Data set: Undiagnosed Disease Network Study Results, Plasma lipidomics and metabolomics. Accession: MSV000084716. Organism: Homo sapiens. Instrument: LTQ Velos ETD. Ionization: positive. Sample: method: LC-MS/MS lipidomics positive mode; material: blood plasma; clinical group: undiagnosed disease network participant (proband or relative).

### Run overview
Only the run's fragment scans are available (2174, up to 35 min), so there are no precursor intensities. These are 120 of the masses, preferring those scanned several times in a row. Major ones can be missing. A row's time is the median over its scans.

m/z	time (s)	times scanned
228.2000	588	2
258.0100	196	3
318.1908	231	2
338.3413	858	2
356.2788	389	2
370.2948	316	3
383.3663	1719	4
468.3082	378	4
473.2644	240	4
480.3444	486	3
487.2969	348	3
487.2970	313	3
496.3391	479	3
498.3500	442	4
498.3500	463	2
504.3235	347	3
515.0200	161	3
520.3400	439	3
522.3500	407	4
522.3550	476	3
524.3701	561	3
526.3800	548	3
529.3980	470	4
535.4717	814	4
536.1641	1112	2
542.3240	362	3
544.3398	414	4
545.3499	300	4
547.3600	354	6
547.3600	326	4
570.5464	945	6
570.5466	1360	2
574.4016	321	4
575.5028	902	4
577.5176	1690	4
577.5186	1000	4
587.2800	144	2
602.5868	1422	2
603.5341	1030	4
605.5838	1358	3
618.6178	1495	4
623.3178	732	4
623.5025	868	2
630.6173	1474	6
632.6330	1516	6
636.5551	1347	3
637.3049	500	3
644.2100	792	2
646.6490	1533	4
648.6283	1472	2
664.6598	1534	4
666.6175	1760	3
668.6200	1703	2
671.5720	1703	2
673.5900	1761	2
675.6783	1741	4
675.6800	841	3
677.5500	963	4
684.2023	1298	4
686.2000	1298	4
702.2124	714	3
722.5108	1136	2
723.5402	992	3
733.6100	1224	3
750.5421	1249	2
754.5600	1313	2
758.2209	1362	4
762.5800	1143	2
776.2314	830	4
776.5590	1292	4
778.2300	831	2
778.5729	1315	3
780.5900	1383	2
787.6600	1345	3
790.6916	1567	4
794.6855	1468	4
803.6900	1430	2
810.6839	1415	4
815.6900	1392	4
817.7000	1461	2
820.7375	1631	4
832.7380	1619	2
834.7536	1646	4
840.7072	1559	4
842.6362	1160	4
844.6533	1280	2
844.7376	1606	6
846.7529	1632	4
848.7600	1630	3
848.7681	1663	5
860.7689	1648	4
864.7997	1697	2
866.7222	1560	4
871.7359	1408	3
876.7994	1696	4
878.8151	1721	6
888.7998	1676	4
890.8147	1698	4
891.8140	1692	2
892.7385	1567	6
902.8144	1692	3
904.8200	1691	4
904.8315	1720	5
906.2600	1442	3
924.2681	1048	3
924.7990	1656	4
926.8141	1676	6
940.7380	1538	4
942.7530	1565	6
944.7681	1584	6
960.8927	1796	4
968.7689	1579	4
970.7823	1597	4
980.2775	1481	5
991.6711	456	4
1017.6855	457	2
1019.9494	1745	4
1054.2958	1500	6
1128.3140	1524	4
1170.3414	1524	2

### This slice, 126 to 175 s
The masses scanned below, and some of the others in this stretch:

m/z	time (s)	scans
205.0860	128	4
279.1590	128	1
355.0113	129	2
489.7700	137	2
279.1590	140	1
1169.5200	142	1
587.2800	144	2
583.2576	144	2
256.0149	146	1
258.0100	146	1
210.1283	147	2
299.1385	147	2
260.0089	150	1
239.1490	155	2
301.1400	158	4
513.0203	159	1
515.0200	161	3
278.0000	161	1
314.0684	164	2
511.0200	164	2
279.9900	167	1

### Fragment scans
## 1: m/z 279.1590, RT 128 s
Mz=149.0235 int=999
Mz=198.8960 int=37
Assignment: Likely formula C16H22O4 ([M+H]+, ion C16H23O4+). Estimated probability 0.84. Likely class: Benzene and substituted derivatives.
Chance of each structure for C16H22O4 [M+H]+:
- 29% Dibutyl phthalate, CCCCOC(=O)c1ccccc1C(=O)OCCCC
- 9% Diisobutyl phthalate, CC(C)COC(=O)c1ccccc1C(=O)OCC(C)C
- 6% Octyl hydrogen phthalate, CCCCCCCCOC(=O)c1ccccc1C(=O)O
- 56% something else
Peak formulas, by exact mass:
- m/z 149.0235 C8H5O3+

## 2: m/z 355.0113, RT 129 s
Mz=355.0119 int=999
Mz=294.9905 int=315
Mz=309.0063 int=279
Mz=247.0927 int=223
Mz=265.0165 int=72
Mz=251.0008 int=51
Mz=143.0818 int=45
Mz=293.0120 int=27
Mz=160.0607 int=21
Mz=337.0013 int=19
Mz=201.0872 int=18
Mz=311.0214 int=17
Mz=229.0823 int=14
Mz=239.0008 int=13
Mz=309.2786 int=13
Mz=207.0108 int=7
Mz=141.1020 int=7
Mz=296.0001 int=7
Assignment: Losses from the precursor: CH2O2 to 309.0063, C2H4O2 to 294.9905. Small ions: 143.0818 C6H11N2O2+.

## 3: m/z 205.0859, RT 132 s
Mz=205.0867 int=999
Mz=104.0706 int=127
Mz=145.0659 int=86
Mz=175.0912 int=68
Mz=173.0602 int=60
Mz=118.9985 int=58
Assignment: The ion is C12H13O3+. This scan alone may not settle the call.

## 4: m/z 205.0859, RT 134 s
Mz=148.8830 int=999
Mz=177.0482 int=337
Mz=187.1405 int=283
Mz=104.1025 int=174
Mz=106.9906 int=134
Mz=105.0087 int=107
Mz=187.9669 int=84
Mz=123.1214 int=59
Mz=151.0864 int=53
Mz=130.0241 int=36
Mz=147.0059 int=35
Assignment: The ion is C12H13O3+. This scan alone may not settle the call. Some main peaks are unassigned, so the spectrum may be mixed.

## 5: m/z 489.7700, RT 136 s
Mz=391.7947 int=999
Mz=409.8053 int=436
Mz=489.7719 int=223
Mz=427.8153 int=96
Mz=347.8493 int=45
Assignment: Reads as inorganic or metal-containing ion. Estimated probability 0.80.

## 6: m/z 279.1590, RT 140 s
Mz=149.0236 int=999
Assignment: Likely formula C16H22O4 ([M+H]+, ion C16H23O4+). Estimated probability 0.77. Likely class: Benzene and substituted derivatives.
Chance of each structure for C16H22O4 [M+H]+:
- 27% Dibutyl phthalate, CCCCOC(=O)c1ccccc1C(=O)OCCCC
- 8% Diisobutyl phthalate, CC(C)COC(=O)c1ccccc1C(=O)OCC(C)C
- 6% Octyl hydrogen phthalate, CCCCCCCCOC(=O)c1ccccc1C(=O)O
- 59% something else
Peak formulas, by exact mass:
- m/z 149.0236 C8H5O3+

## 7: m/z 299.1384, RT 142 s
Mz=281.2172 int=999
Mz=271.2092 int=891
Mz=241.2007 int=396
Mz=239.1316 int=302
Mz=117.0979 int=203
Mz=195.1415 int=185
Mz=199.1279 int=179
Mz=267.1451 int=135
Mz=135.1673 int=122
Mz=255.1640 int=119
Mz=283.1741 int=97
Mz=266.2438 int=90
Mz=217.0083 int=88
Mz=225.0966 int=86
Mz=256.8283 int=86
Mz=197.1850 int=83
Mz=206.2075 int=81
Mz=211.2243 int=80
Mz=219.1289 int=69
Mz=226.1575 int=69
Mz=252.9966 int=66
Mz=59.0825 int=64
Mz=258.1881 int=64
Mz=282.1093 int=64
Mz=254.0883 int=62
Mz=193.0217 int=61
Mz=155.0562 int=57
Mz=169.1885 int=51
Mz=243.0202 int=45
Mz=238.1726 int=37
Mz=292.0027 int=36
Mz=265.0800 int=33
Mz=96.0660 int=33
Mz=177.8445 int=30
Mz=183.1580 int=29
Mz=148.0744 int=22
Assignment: Tentative composition C17H19N2O3+. This scan alone may not settle the call. Some main peaks are unassigned, so the spectrum may be mixed.

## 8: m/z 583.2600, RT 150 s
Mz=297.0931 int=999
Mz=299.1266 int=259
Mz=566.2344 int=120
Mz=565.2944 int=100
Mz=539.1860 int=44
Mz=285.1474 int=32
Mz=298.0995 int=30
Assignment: Losses from the precursor: NH3 to 566.2344. Formula candidates: C24H44N2O12P+ 0.26.

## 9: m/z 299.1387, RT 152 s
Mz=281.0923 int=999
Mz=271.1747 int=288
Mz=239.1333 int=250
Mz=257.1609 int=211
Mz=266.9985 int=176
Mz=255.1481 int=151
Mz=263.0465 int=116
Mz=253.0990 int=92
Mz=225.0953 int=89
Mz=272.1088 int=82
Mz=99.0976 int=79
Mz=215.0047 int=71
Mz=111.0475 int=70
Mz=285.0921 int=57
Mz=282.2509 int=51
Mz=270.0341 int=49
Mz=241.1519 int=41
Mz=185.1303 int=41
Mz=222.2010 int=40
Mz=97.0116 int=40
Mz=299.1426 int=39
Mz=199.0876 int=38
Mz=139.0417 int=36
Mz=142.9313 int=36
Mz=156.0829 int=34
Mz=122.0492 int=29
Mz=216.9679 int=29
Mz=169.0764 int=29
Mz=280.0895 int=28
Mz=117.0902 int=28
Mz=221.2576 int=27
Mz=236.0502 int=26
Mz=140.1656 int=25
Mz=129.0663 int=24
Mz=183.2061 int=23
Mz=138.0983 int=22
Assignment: Tentative composition C17H19N2O3+. This scan alone may not settle the call. Some main peaks are unassigned, so the spectrum may be mixed.

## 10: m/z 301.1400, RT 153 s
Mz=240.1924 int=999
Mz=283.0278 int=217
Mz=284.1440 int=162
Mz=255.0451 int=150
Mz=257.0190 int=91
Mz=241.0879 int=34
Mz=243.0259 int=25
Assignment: Tentative composition C16H22NaO4+. This scan alone may not settle the call. Some main peaks are unassigned, so the spectrum may be mixed.

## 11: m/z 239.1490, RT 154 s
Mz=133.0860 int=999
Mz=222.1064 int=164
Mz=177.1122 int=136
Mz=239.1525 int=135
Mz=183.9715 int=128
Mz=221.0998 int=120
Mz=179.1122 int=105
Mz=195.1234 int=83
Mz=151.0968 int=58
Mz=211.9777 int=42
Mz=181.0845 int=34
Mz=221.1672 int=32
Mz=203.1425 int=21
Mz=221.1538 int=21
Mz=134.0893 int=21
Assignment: Likely pentaethylene glycol, OCCOCCOCCOCCOCCO (C10H22O6, [M+H]+). Estimated probability 0.83. Likely class: Organooxygen compounds. This scan alone may not settle the call.
Chance of each structure for C10H22O6 [M+H]+:
- 83% pentaethylene glycol, OCCOCCOCCOCCOCCO
- 17% something else
Peak formulas, by exact mass:
- m/z 195.1234 C8H19O5+ loss of C2H4O
- m/z 177.1122 C8H17O4+ from *CCOCCOCCOCCO
- m/z 151.0968 C6H15O4+ from *OCCOCCOCCO
- m/z 133.0860 C6H13O3+ from *CCOCCOCCO

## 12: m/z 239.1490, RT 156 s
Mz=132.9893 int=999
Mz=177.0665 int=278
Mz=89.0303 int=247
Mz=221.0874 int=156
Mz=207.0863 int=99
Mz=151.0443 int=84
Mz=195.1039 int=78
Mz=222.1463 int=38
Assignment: The ion is C10H23O6+. This scan alone may not settle the call. Some main peaks are unassigned, so the spectrum may be mixed.

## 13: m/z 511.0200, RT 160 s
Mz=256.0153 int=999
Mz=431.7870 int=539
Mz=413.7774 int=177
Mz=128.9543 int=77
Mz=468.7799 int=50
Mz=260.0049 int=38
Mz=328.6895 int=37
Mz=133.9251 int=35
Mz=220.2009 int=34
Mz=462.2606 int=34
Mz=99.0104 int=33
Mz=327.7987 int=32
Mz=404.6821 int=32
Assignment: Reads as inorganic or metal-containing ion. Estimated probability 0.80.

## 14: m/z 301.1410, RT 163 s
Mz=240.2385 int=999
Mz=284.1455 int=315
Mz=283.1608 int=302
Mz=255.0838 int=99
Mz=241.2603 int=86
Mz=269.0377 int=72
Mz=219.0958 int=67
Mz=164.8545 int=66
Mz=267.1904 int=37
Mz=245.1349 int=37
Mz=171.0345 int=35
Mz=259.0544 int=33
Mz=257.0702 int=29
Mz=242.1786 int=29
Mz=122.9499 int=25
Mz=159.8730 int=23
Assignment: Tentative composition C16H22NaO4+. This scan alone may not settle the call. Some main peaks are unassigned, so the spectrum may be mixed.

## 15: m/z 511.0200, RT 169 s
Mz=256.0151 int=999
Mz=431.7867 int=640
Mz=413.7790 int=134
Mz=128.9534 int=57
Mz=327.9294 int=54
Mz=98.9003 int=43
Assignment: Reads as inorganic or metal-containing ion. Estimated probability 0.80.

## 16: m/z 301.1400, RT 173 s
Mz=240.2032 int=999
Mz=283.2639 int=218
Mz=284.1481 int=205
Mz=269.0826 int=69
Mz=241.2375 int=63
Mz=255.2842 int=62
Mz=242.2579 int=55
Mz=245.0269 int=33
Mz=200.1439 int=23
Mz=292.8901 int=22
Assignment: Tentative composition C16H22NaO4+. Another ion of the same compound would help confirm this. Some main peaks are unassigned, so the spectrum may be mixed.

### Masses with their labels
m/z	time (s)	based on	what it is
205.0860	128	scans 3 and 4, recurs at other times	probably C12H13O3+ (perhaps background, or a peak's tail)
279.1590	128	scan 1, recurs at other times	probably C16H22O4 [M+H]+ (perhaps background, or a peak's tail)
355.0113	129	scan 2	unknown
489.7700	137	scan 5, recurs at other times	probably an inorganic or metal-containing ion (perhaps background, or a peak's tail)
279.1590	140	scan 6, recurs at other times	probably C16H22O4 [M+H]+ (perhaps background, or a peak's tail)
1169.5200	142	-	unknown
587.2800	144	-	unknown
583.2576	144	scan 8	unknown
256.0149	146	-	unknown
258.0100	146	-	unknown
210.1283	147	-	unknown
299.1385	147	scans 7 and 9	tentatively C17H19N2O3+ (the spectrum may be mixed)
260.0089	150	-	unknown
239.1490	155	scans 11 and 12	likely pentaethylene glycol, C10H22O6 [M+H]+, usually a lab contaminant
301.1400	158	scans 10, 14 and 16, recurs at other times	tentatively C16H22NaO4+ (the spectrum may be mixed) (perhaps background, or a peak's tail)
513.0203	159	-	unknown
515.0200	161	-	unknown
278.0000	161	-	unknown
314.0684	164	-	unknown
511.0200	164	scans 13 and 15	probably an inorganic or metal-containing ion
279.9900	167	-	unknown